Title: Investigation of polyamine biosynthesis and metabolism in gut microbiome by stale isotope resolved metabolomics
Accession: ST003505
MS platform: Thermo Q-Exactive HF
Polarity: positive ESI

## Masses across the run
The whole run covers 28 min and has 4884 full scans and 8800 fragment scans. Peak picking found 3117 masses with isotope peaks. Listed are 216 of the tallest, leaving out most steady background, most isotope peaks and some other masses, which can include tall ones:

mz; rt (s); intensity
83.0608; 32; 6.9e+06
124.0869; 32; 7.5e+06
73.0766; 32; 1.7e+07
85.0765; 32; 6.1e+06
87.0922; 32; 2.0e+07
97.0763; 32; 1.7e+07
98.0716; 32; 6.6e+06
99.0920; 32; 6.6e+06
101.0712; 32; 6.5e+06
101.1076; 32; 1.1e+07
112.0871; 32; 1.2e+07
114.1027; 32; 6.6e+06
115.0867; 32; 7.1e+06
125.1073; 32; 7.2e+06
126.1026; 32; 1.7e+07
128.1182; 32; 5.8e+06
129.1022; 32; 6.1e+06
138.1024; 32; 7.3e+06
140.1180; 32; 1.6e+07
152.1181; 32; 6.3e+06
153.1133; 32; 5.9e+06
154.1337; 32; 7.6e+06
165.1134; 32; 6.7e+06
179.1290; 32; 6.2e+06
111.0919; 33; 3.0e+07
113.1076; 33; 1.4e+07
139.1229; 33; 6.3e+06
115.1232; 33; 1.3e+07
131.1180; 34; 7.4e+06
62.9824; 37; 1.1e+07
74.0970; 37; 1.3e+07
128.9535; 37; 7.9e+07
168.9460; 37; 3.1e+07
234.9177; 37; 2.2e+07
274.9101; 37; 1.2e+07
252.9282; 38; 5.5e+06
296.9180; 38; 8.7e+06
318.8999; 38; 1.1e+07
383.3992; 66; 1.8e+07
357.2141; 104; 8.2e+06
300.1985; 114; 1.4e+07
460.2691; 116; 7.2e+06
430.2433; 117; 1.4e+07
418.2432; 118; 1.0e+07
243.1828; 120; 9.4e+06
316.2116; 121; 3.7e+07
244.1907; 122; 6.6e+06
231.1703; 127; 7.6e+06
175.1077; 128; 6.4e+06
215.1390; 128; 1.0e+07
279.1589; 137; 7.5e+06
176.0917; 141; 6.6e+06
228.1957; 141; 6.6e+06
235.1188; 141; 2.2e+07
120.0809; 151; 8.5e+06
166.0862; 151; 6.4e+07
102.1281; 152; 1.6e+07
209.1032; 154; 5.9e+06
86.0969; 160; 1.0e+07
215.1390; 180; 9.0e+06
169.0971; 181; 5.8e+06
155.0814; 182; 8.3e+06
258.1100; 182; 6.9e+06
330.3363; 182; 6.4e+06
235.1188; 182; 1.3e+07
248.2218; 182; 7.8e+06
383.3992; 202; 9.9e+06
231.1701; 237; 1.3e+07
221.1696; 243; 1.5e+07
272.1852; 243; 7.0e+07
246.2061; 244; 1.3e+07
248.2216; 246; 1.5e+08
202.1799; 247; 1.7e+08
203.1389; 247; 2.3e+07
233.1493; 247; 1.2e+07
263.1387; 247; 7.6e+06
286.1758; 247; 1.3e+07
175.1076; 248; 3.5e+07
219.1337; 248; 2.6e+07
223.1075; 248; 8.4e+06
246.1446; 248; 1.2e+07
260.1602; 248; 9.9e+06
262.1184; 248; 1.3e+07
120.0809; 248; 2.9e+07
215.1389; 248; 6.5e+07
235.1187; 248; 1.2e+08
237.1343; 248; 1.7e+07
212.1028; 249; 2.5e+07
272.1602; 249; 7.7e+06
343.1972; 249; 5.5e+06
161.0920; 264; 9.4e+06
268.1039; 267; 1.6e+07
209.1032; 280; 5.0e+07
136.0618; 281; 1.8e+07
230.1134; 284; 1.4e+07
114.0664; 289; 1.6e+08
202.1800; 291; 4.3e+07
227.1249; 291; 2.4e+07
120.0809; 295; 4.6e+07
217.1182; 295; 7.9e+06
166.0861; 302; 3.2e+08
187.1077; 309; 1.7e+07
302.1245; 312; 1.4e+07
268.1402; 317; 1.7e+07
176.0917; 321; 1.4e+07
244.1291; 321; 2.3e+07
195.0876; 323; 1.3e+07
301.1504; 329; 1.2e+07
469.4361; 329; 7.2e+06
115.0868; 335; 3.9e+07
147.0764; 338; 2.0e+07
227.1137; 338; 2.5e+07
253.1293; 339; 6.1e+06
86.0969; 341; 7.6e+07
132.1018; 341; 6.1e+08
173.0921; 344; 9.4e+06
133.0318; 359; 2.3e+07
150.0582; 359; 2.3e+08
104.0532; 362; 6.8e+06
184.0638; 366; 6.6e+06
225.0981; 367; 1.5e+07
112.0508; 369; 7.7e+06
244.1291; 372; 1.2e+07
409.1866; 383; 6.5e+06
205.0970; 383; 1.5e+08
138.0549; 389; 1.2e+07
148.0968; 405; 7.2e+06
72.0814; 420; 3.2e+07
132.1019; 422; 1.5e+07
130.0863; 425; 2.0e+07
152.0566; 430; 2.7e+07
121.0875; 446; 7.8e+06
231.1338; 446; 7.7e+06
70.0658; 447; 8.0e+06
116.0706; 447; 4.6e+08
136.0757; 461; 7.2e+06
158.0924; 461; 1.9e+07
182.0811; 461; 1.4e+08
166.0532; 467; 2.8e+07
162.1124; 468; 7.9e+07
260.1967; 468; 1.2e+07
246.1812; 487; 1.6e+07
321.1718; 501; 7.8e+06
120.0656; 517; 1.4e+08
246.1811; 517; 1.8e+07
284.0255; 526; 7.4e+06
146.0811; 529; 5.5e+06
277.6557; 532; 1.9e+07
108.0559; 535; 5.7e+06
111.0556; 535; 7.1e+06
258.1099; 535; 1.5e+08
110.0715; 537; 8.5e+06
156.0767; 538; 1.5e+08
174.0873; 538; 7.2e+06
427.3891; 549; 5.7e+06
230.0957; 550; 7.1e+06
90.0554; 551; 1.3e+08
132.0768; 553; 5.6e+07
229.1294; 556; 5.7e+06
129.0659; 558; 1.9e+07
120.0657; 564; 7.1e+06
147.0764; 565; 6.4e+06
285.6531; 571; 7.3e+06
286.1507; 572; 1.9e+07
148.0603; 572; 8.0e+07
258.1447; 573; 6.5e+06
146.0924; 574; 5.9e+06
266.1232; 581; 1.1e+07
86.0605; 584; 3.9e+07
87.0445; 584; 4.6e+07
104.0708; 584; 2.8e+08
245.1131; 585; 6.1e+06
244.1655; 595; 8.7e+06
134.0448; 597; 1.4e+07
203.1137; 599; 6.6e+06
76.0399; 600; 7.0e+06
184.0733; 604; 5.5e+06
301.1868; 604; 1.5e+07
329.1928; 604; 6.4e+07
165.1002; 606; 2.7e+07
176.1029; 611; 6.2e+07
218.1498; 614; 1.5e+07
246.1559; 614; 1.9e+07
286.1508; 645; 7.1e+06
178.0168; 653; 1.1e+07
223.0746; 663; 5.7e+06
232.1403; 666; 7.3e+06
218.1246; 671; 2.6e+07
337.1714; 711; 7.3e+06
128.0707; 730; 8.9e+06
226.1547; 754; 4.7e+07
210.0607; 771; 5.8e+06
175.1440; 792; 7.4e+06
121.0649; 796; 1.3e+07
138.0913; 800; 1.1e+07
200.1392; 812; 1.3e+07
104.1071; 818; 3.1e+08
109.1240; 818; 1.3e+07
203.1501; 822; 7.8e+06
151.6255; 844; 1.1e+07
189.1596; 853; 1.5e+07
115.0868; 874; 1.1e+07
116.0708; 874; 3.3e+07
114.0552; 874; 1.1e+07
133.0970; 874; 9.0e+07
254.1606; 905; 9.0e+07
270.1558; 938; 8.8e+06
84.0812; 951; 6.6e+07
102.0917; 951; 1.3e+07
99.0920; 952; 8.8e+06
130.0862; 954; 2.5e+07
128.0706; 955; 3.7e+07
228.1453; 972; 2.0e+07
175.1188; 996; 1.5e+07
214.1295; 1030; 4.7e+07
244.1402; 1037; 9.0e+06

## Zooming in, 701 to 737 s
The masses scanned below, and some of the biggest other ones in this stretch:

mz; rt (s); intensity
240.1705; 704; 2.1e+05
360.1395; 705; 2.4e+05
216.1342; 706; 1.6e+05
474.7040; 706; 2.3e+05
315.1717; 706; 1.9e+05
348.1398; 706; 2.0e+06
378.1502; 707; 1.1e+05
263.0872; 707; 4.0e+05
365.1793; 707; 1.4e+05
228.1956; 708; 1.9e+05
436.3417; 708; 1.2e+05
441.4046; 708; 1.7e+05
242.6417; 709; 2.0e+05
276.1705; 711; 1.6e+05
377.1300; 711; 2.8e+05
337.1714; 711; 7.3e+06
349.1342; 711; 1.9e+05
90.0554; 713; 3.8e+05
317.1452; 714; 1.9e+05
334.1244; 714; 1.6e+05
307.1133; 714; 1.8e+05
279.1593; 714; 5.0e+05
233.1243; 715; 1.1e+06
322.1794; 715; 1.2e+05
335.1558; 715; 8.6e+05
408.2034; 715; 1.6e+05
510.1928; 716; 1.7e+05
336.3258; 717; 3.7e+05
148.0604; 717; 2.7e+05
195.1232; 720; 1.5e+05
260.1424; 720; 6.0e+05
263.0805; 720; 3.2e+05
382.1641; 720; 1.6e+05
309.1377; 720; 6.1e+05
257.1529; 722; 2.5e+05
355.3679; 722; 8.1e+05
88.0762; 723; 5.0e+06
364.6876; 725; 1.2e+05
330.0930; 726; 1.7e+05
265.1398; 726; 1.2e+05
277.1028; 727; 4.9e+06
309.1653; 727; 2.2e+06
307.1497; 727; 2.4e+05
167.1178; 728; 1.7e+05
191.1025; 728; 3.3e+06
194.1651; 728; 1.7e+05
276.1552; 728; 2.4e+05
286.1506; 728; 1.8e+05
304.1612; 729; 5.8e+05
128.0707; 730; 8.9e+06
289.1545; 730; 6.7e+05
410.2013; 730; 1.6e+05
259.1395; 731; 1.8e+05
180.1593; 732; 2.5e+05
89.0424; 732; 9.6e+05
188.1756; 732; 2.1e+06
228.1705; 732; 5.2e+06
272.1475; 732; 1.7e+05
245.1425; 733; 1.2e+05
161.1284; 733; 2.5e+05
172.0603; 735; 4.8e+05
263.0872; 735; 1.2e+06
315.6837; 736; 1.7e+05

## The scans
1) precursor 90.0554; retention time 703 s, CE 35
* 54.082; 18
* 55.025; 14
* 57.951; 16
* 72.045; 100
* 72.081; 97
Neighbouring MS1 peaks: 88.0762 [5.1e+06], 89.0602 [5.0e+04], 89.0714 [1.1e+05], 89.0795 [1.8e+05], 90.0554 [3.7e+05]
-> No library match. No confident formula. Losses from the precursor: H2O to 72.045. Low-mass fragments fit 72.045 C3H6NO+.

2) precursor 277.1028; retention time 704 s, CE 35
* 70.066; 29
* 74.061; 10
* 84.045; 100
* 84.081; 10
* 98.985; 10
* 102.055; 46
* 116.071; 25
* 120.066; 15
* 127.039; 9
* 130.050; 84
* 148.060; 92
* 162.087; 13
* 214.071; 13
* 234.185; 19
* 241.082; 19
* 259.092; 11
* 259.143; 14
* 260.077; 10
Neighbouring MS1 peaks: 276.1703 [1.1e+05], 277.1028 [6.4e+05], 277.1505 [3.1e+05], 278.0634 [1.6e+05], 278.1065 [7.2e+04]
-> Tentatively Glu-glu, NC(CCC(=O)O)C(=O)NC(CCC(=O)O)C(=O)O or a related isomer (C10H16N2O7, [M+H]+). (p = 0.59). Class: Carboxylic acids and derivatives.
Assigned peaks:
m/z 260.077 C10H14NO7+ loss of NH3
m/z 259.092 C10H15N2O6+ loss of H2O
m/z 241.082 C10H13N2O5+ loss of 2 H2O
m/z 214.071 C9H12NO5+ loss of CH5NO2
m/z 148.060 C5H10NO4+
m/z 130.050 C5H8NO3+
m/z 127.039 C6H7O3+
m/z 120.066 C4H10NO3+
m/z 116.071 C5H10NO2+
m/z 102.055 C4H8NO2+
m/z 84.081 C5H10N+
m/z 84.045 C4H6NO+
m/z 74.061 C3H8NO+
m/z 70.066 C4H8N+

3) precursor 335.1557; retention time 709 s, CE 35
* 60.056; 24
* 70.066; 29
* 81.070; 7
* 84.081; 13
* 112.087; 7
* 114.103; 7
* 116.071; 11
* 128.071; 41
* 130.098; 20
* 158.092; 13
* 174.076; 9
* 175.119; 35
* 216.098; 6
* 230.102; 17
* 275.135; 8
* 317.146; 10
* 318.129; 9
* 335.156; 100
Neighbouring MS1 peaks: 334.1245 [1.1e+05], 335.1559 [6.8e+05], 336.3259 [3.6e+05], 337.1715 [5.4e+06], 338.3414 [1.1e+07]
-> Ion C12H23N4O7+, likely [M+H]+ of C12H22N4O7; structure open. (p = 0.93).
Assigned peaks:
m/z 335.156 precursor
m/z 317.146 C12H21N4O6+ loss of H2O
m/z 275.135 C10H19N4O5+ loss of C2H4O2
m/z 230.102 C10H16NO5+
m/z 216.098 C8H14N3O4+
m/z 175.119 C6H15N4O2+
m/z 174.076 C7H12NO4+
m/z 158.092 C6H12N3O2+
m/z 130.098 C5H12N3O+
m/z 128.071 C6H10NO2+
m/z 116.071 C5H10NO2+
m/z 114.103 C5H12N3+
m/z 112.087 C5H10N3+
m/z 84.081 C5H10N+
m/z 81.070 C6H9+
m/z 70.066 C4H8N+

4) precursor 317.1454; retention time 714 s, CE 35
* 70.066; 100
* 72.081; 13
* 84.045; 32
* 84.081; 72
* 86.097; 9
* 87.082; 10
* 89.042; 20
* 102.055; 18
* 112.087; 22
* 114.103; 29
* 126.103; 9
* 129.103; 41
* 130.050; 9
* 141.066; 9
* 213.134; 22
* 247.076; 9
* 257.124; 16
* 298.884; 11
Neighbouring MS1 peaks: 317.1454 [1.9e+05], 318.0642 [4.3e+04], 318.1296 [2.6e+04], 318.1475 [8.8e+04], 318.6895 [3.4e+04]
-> Elutes with scan 3, and together they fit one molecule, C12H22N4O7, as [M+H]+ there and [M+H-H2O]+ here. Going by this scan only: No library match. No confident formula. Low-mass fragments fit 130.050 C5H8NO3+, 129.103 C6H13N2O+, 126.103 C6H12N3+, 114.103 C5H12N3+, 112.087 C5H10N3+, 102.055 C4H8NO2+, 86.097 C5H12N+, 84.081 C5H10N+, 84.045 C4H6NO+, 72.081 C4H10N+, 70.066 C4H8N+.

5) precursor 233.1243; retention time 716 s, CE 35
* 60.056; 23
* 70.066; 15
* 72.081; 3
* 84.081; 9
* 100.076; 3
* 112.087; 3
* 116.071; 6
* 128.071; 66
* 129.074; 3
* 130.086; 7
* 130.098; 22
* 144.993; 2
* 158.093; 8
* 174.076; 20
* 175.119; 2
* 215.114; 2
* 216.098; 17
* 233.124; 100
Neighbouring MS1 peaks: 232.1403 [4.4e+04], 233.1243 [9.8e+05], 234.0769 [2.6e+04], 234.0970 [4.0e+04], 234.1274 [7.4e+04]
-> Ion C8H17N4O4+, likely [M+H]+ of C8H16N4O4; structure open. (p = 0.98). Class: Carboxylic acids and derivatives.
Assigned peaks:
m/z 233.124 precursor
m/z 216.098 C8H14N3O4+ loss of NH3
m/z 174.076 C7H12NO4+ loss of CH5N3
m/z 158.093 C6H12N3O2+ loss of C2H5NO2
m/z 130.098 C5H12N3O+
m/z 130.086 C6H12NO2+
m/z 128.071 C6H10NO2+
m/z 116.071 C5H10NO2+
m/z 112.087 C5H10N3+
m/z 100.076 C5H10NO+
m/z 84.081 C5H10N+
m/z 72.081 C4H10N+
m/z 70.066 C4H8N+
Ranked candidates for C8H16N4O4 [M+H]+:
5-carbamimidamido-2-(carboxymethylamino)pentanoic acid, N=C(N)NCCCC(NCC(=O)O)C(=O)O 24%
something else 76%

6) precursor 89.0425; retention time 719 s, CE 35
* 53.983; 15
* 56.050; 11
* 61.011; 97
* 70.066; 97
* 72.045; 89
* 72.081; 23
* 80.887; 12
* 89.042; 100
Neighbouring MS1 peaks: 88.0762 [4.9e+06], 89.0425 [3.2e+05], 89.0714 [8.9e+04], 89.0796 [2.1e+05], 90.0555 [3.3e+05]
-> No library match. No confident formula. Losses from the precursor: C2H4 to 61.011. The spectrum may be mixed.

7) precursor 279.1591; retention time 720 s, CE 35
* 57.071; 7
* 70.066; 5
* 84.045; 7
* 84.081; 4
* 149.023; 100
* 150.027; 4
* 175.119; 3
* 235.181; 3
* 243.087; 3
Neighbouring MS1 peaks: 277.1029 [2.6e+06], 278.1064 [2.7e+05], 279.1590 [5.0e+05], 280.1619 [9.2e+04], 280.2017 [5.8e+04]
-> Tentatively Dibutyl phthalate, CCCCOC(=O)c1ccccc1C(=O)OCCCC or a related isomer (C16H22O4, [M+H]+). (p = 0.63).
Assigned peaks:
m/z 149.023 C8H5O3+
m/z 57.071 C4H9+
Ranked candidates for C16H22O4 [M+H]+:
Dibutyl phthalate, CCCCOC(=O)c1ccccc1C(=O)OCCCC 43%
Diisobutyl phthalate, CC(C)COC(=O)c1ccccc1C(=O)OCC(C)C 15%
MEHP, CCCCC(CC)COC(=O)c1ccccc1C(=O)O 6%
Octyl hydrogen phthalate, CCCCCCCCOC(=O)c1ccccc1C(=O)O 6%
something else 30%

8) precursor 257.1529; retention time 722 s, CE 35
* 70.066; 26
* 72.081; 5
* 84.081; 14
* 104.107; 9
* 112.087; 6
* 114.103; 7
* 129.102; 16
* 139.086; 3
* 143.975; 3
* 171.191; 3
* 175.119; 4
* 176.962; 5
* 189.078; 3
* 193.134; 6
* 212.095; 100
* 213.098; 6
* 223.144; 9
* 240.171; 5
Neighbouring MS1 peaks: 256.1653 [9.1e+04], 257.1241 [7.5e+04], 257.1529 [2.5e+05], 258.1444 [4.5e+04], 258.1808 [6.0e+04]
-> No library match. No confident formula. Losses from the precursor: C2H7N to 212.095. Low-mass fragments fit 114.103 C5H12N3+, 112.087 C5H10N3+, 104.107 C5H14NO+, 84.081 C5H10N+.

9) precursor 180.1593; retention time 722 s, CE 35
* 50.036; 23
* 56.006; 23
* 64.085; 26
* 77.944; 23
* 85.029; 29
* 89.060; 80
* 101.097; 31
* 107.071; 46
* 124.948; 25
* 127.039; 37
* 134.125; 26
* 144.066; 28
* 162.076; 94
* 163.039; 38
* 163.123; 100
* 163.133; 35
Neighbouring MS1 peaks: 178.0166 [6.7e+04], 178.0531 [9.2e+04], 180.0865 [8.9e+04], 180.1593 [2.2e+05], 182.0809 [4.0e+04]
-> Tentative composition C8H22NO3+. Much of the strong signal is not assigned to this ion.

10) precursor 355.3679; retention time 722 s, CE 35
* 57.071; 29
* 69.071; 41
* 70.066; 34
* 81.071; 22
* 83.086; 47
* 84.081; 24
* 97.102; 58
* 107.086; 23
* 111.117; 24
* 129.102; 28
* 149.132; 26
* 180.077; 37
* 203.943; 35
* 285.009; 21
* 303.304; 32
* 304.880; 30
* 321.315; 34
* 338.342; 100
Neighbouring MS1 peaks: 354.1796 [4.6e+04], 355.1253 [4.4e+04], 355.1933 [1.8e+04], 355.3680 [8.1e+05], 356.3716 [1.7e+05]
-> Ion C22H47N2O+, likely [M+NH4]+ of C22H43NO; structure open. (p = 0.79).
Assigned peaks:
m/z 338.342 C22H44NO+ loss of NH3
m/z 149.132 C11H17+
m/z 129.102 C6H13N2O+
m/z 111.117 C8H15+
m/z 107.086 C8H11+
m/z 97.102 C7H13+
m/z 84.081 C5H10N+
m/z 83.086 C6H11+
m/z 81.071 C6H9+
m/z 70.066 C4H8N+
m/z 69.071 C5H9+
m/z 57.071 C4H9+

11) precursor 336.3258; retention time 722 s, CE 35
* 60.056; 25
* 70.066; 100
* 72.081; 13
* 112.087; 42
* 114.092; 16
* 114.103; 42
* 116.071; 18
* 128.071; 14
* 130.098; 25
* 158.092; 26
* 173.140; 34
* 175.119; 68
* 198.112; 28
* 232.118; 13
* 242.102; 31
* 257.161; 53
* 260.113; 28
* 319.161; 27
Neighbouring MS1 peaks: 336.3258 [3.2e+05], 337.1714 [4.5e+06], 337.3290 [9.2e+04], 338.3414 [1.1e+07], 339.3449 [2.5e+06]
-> Tentative composition C22H42NO+. The call may need more than this one scan. Much of the strong signal is not assigned to this ion.

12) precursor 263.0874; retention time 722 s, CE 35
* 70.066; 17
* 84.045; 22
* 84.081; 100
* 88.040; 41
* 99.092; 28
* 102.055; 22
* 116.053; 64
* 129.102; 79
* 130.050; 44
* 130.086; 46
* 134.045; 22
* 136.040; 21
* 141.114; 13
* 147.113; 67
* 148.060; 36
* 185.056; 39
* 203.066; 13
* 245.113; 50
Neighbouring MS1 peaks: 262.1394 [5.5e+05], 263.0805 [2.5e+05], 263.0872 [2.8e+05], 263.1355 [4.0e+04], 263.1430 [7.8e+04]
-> Likely Asp-Glu, NC(CC(=O)O)C(=O)NC(CCC(=O)O)C(=O)O or a close isomer (C9H14N2O7, [M+H]+). (p = 0.71) The spectrum may be mixed.
Assigned peaks:
m/z 203.066 C7H11N2O5+ loss of C2H4O2
m/z 185.056 C7H9N2O4+ loss of C2H6O3
m/z 148.060 C5H10NO4+
m/z 147.113 C6H15N2O2+
m/z 136.040 C7H6NO2+
m/z 134.045 C4H8NO4+
m/z 130.086 C6H12NO2+
m/z 130.050 C5H8NO3+
m/z 129.102 C6H13N2O+
m/z 102.055 C4H8NO2+
m/z 99.092 C5H11N2+
m/z 88.040 C3H6NO2+
m/z 84.081 C5H10N+
m/z 84.045 C4H6NO+
m/z 70.066 C4H8N+
Ranked candidates for C9H14N2O7 [M+H]+:
Asp-Glu, NC(CC(=O)O)C(=O)NC(CCC(=O)O)C(=O)O 13%
something else 87%

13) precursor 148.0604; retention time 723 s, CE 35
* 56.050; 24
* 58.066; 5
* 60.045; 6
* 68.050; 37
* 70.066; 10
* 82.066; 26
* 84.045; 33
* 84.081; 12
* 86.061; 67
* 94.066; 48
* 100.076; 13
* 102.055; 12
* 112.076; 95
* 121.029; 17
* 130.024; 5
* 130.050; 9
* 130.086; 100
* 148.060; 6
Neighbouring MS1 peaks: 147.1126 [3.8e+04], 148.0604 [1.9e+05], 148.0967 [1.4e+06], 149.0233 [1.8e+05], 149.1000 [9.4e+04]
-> The ion is C5H10NO4+. May be an in-source fragment. The spectrum may be mixed.

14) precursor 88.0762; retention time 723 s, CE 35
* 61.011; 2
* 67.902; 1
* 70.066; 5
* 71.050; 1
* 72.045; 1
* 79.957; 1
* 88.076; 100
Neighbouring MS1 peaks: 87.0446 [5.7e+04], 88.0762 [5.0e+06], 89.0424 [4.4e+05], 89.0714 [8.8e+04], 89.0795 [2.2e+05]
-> Ion C4H10NO+, likely [M+H]+ of C4H9NO; structure open. (p = 0.79).
Assigned peaks:
m/z 88.076 precursor
m/z 72.045 C3H6NO+ loss of CH4
m/z 71.050 C4H7O+ loss of NH3
m/z 70.066 C4H8N+ loss of H2O

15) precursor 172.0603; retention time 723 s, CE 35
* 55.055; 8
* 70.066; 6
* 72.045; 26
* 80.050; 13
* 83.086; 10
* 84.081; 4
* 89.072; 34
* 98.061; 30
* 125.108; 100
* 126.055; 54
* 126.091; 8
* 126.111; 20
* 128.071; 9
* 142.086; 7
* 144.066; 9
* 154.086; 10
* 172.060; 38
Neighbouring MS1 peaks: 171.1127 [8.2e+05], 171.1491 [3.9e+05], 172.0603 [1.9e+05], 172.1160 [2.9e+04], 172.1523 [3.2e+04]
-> Tentative composition C7H10NO4+.

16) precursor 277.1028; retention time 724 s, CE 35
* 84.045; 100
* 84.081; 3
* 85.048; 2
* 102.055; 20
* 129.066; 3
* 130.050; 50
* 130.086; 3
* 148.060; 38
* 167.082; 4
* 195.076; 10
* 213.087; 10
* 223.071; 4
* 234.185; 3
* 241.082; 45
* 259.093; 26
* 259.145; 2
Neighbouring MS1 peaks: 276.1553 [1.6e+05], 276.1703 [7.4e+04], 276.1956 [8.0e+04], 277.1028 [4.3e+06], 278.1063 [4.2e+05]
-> Ion C10H17N2O7+, likely [M+H]+ of C10H16N2O7; structure open. (p = 0.93).
Assigned peaks:
m/z 259.093 C10H15N2O6+ loss of H2O
m/z 241.082 C10H13N2O5+ loss of 2 H2O
m/z 213.087 C9H13N2O4+ loss of CH2O2 + H2O
m/z 195.076 C9H11N2O3+
m/z 167.082 C8H11N2O2+
m/z 148.060 C5H10NO4+
m/z 130.050 C5H8NO3+
m/z 102.055 C4H8NO2+
m/z 84.045 C4H6NO+
Ranked candidates for C10H16N2O7 [M+H]+:
Glu-glu, NC(CCC(=O)O)C(=O)NC(CCC(=O)O)C(=O)O 19%
.gamma.-Glutamyl-L-glutamic Acid, NC(CCC(=O)NC(CCC(=O)O)C(=O)O)C(=O)O 4%
something else 77%

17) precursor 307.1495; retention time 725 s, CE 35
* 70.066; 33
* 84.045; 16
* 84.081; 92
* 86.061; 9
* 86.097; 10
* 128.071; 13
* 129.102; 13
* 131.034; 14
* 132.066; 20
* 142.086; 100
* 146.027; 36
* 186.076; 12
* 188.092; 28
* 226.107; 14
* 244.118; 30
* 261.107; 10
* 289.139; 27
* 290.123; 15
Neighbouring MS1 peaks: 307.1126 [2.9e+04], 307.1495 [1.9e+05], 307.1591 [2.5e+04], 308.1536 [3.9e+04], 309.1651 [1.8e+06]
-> The ion is C12H23N2O7+. (p = 0.91).
Assigned peaks:
m/z 289.139 C12H21N2O6+ loss of H2O
m/z 244.118 C11H18NO5+ loss of CH5NO2
m/z 226.107 C11H16NO4+
m/z 188.092 C8H14NO4+
m/z 186.076 C8H12NO4+
m/z 142.086 C7H12NO2+
m/z 132.066 C5H10NO3+
m/z 131.034 C5H7O4+
m/z 129.102 C6H13N2O+
m/z 128.071 C6H10NO2+
m/z 86.097 C5H12N+
m/z 86.061 C4H8NO+
m/z 84.081 C5H10N+
m/z 84.045 C4H6NO+
m/z 70.066 C4H8N+

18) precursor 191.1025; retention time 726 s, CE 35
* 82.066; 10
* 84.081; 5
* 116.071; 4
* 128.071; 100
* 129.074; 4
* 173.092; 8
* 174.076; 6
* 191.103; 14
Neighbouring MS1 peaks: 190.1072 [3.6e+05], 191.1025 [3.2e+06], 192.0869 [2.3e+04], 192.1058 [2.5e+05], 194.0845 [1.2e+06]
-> Ion C7H15N2O4+, likely [M+H]+ of C7H14N2O4; structure open. (p = 1.00).
Assigned peaks:
m/z 191.103 precursor
m/z 174.076 C7H12NO4+ loss of NH3
m/z 173.092 C7H13N2O3+ loss of H2O
m/z 128.071 C6H10NO2+ loss of CH5NO2
m/z 116.071 C5H10NO2+ loss of C2H5NO2
m/z 84.081 C5H10N+
m/z 82.066 C5H8N+
Ranked candidates for C7H14N2O4 [M+H]+:
2,6-diaminopimelic acid, NC(CCCC(N)C(=O)O)C(=O)O 33%
2,5-diamino-3-methylhexanedioic acid, CC(CC(N)C(=O)O)C(N)C(=O)O 4%
something else 63%

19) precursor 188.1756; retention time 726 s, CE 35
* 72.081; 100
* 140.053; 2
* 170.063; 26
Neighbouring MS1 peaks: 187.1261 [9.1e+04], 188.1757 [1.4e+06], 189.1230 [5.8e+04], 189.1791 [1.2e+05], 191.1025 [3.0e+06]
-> Ion C9H22N3O+, likely [M+H]+ of C9H21N3O; structure open. (p = 0.91).
Assigned peaks:
m/z 72.081 C4H10N+

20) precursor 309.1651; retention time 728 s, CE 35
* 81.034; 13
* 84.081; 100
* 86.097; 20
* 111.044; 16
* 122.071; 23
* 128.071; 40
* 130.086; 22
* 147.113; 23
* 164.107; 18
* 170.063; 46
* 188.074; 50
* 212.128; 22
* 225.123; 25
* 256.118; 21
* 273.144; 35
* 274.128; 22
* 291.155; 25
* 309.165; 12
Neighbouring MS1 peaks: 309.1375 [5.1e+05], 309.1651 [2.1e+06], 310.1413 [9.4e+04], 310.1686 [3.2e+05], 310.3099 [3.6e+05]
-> Ion C12H25N2O7+, likely [M+H]+ of C12H24N2O7; structure open. (p = 0.97).
Assigned peaks:
m/z 309.165 precursor
m/z 291.155 C12H23N2O6+ loss of H2O
m/z 274.128 C12H20NO6+ loss of H2O + NH3
m/z 273.144 C12H21N2O5+ loss of 2 H2O
m/z 256.118 C12H18NO5+ loss of 2 H2O + NH3
m/z 225.123 C11H17N2O3+
m/z 212.128 C11H18NO3+
m/z 164.107 C10H14NO+
m/z 147.113 C6H15N2O2+
m/z 130.086 C6H12NO2+
m/z 128.071 C6H10NO2+
m/z 111.044 C6H7O2+
m/z 86.097 C5H12N+
m/z 84.081 C5H10N+
m/z 81.034 C5H5O+
Ranked candidates for C12H24N2O7 [M+H]+:
fructosyl-lysine, NC(CCCCNCC(=O)C(O)C(O)C(O)CO)C(=O)O 35%
NCCCCC(NCC(=O)C(O)C(O)C(O)CO)C(=O)O 6%
something else 59%

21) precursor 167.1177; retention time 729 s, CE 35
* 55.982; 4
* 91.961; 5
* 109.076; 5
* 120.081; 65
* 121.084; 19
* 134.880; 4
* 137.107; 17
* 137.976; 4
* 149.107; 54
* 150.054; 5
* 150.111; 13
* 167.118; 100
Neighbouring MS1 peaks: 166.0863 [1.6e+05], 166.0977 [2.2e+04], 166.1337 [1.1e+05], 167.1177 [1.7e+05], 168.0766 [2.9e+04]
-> The ion is C9H15N2O+. (p = 0.97).
Assigned peaks:
m/z 167.118 precursor
m/z 149.107 C9H13N2+ loss of H2O
m/z 137.107 C8H13N2+ loss of CH2O
m/z 120.081 C8H10N+ loss of CH5NO
m/z 109.076 C6H9N2+ loss of C3H6O

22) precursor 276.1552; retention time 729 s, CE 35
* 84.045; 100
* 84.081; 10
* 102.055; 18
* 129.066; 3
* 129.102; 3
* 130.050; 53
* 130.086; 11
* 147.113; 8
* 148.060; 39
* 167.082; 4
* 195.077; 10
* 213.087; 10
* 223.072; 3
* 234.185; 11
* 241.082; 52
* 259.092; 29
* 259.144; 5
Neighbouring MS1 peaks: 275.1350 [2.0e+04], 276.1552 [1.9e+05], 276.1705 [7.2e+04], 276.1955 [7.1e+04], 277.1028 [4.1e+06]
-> Ion C11H22N3O5+, likely [M+H]+ of C11H21N3O5; structure open. (p = 0.95).
Assigned peaks:
m/z 213.087 C9H13N2O4+
m/z 195.077 C9H11N2O3+
m/z 167.082 C8H11N2O2+
m/z 148.060 C5H10NO4+
m/z 147.113 C6H15N2O2+
m/z 130.086 C6H12NO2+
m/z 130.050 C5H8NO3+
m/z 102.055 C4H8NO2+
m/z 84.081 C5H10N+
m/z 84.045 C4H6NO+

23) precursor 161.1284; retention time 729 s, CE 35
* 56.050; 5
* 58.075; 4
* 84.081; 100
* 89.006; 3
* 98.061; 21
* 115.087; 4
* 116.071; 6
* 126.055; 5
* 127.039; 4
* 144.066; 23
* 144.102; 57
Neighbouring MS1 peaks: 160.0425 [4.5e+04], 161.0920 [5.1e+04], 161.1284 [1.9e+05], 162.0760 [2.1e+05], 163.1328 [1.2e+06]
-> The ion is C7H17N2O2+. (p = 1.00).
Assigned peaks:
m/z 144.102 C7H14NO2+ loss of NH3
m/z 116.071 C5H10NO2+ loss of C2H7N
m/z 98.061 C5H8NO+
m/z 84.081 C5H10N+ loss of C2H7NO2
m/z 56.050 C3H6N+

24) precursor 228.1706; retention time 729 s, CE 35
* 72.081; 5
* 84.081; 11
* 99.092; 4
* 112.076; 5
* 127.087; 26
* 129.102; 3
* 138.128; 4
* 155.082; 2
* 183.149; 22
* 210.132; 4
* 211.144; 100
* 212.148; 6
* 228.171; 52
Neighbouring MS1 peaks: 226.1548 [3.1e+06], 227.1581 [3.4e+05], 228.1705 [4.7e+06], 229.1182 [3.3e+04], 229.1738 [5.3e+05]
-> Ion C11H22N3O2+, likely [M+H]+ of C11H21N3O2; structure open. (p = 0.91).
Assigned peaks:
m/z 228.171 precursor
m/z 211.144 C11H19N2O2+ loss of NH3
m/z 183.149 C10H19N2O+ loss of CH3NO
m/z 127.087 C6H11N2O+
m/z 112.076 C6H10NO+
m/z 99.092 C5H11N2+
m/z 84.081 C5H10N+
m/z 72.081 C4H10N+
Ranked candidates for C11H21N3O2 [M+H]+:
3-(4-aminobutyl)-6-propan-2-ylpiperazine-2,5-dione, CC(C)C1NC(=O)C(CCCCN)NC1=O (in silico) 18%
something else 82%

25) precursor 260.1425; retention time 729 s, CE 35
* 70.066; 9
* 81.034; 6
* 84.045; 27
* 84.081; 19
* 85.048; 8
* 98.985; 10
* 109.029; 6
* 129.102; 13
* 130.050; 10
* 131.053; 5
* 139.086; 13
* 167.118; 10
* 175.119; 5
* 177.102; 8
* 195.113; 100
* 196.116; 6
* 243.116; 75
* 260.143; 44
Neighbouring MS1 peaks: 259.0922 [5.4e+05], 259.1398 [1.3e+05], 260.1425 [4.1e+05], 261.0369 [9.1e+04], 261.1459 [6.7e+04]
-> Tentative composition C11H22N3O2S+. (p = 0.50).
Assigned peaks:
m/z 260.143 precursor
m/z 243.116 C11H19N2O2S+ loss of NH3
m/z 195.113 C10H15N2O2+
m/z 177.102 C10H13N2O+
m/z 167.118 C9H15N2O+ loss of C2H7NOS
m/z 139.086 C7H11N2O+
m/z 131.053 C6H11OS+
m/z 129.102 C6H13N2O+
m/z 109.029 C6H5O2+
m/z 84.081 C5H10N+
m/z 84.045 C4H6NO+
m/z 81.034 C5H5O+
m/z 70.066 C4H8N+

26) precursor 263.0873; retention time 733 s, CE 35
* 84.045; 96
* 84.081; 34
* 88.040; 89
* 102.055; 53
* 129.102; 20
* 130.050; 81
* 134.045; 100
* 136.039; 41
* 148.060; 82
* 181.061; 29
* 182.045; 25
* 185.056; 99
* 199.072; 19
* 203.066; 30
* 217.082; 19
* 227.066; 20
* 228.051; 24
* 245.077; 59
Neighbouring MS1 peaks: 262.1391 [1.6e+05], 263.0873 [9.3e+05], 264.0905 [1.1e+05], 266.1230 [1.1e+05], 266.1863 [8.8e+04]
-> Ion C9H15N2O7+, likely [M+H]+ of C9H14N2O7; structure open. (p = 1.00).
Assigned peaks:
m/z 245.077 C9H13N2O6+ loss of H2O
m/z 228.051 C9H10NO6+ loss of H2O + NH3
m/z 227.066 C9H11N2O5+ loss of 2 H2O
m/z 217.082 C8H13N2O5+ loss of CH2O2
m/z 203.066 C7H11N2O5+ loss of C2H4O2
m/z 199.072 C8H11N2O4+ loss of CH2O2 + H2O
m/z 185.056 C7H9N2O4+ loss of C2H6O3
m/z 182.045 C8H8NO4+
m/z 181.061 C8H9N2O3+
m/z 148.060 C5H10NO4+
m/z 136.039 C7H6NO2+
m/z 134.045 C4H8NO4+
m/z 130.050 C5H8NO3+
m/z 129.102 C6H13N2O+
m/z 102.055 C4H8NO2+
m/z 88.040 C3H6NO2+
m/z 84.081 C5H10N+
m/z 84.045 C4H6NO+
Ranked candidates for C9H14N2O7 [M+H]+:
Asp-Glu, NC(CC(=O)O)C(=O)NC(CCC(=O)O)C(=O)O 24%
NC(CCC(=O)O)C(=O)NC(CC(=O)O)C(=O)O 16%
Glutamylaspartate, NC(CCC(=O)NC(CC(=O)O)C(=O)O)C(=O)O 10%
something else 50%

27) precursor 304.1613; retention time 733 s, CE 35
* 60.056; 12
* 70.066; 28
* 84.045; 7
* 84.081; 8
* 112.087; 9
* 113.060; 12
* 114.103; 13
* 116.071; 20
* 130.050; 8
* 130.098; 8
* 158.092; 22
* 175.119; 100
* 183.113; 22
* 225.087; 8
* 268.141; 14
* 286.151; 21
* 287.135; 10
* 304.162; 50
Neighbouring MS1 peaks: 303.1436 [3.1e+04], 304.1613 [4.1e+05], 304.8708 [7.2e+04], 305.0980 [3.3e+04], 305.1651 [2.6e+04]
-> Ion C11H22N5O5+, likely [M+H]+ of C11H21N5O5; structure open. (p = 0.98).
Assigned peaks:
m/z 304.162 precursor
m/z 287.135 C11H19N4O5+ loss of NH3
m/z 268.141 C11H18N5O3+ loss of 2 H2O
m/z 225.087 C10H13N2O4+
m/z 183.113 C9H15N2O2+
m/z 175.119 C6H15N4O2+
m/z 158.092 C6H12N3O2+
m/z 130.098 C5H12N3O+
m/z 130.050 C5H8NO3+
m/z 116.071 C5H10NO2+
m/z 114.103 C5H12N3+
m/z 113.060 C6H9O2+
m/z 112.087 C5H10N3+
m/z 84.081 C5H10N+
m/z 84.045 C4H6NO+
m/z 70.066 C4H8N+
Ranked candidates for C11H21N5O5 [M+H]+:
gamma-Glutamylarginine, N=C(N)NCCCC(NC(=O)CCC(N)C(=O)O)C(=O)O 45%
something else 55%

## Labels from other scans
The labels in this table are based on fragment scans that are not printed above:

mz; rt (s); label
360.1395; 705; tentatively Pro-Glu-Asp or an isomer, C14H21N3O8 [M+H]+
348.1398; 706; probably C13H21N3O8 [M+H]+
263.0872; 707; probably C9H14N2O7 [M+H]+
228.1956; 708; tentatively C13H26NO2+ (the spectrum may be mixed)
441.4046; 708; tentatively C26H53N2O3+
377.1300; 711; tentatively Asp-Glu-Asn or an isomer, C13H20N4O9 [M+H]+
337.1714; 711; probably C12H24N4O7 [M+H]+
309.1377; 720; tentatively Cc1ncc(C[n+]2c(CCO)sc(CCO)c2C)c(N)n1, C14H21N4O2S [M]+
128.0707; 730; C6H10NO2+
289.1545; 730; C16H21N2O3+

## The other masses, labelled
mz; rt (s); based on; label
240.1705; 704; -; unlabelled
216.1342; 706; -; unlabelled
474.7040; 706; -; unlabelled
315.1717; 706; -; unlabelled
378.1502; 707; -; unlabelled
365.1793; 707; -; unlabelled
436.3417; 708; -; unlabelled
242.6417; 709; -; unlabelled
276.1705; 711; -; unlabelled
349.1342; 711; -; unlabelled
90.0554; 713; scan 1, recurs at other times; unlabelled (perhaps background, or a peak's tail)
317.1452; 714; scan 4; unlabelled
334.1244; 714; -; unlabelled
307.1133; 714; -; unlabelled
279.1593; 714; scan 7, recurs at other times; tentatively Dibutyl phthalate or an isomer, C16H22O4 [M+H]+, usually a lab contaminant (perhaps background, or a peak's tail)
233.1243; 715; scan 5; probably C8H16N4O4 [M+H]+
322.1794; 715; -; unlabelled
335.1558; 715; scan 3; probably C12H22N4O7 [M+H]+
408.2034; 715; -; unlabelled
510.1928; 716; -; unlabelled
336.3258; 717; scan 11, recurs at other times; tentatively C22H42NO+ (the spectrum may be mixed) (perhaps background, or a peak's tail)
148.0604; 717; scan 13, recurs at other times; probably C5H10NO4+ (the spectrum may be mixed) (perhaps background, or a peak's tail)
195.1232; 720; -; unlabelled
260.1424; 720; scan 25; tentatively C11H22N3O2S+
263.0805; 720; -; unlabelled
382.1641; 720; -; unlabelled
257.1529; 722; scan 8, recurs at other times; unlabelled (perhaps background, or a peak's tail)
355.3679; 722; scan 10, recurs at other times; probably C22H43NO [M+NH4]+ (perhaps background, or a peak's tail)
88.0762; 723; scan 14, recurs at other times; probably C4H9NO [M+H]+ (perhaps background, or a peak's tail)
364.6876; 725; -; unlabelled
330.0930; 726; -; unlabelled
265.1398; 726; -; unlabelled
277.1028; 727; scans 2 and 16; tentatively Glu-glu or an isomer, C10H16N2O7 [M+H]+
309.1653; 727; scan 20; probably C12H24N2O7 [M+H]+
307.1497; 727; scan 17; C12H23N2O7+
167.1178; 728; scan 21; C9H15N2O+
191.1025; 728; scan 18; probably C7H14N2O4 [M+H]+
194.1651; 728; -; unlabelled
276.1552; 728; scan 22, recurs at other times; probably C11H21N3O5 [M+H]+ (perhaps background, or a peak's tail)
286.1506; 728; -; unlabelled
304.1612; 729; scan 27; probably C11H21N5O5 [M+H]+
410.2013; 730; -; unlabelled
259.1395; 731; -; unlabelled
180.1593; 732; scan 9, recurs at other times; tentatively C8H22NO3+ (the spectrum may be mixed) (perhaps background, or a peak's tail)
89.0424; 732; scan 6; unlabelled
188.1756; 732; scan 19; probably C9H21N3O [M+H]+
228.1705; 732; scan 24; probably C11H21N3O2 [M+H]+
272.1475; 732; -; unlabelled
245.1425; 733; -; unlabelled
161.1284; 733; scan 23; C7H17N2O2+
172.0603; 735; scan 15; tentatively C7H10NO4+
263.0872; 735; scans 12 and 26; likely Asp-Glu or an isomer, C9H14N2O7 [M+H]+ (the spectrum may be mixed)
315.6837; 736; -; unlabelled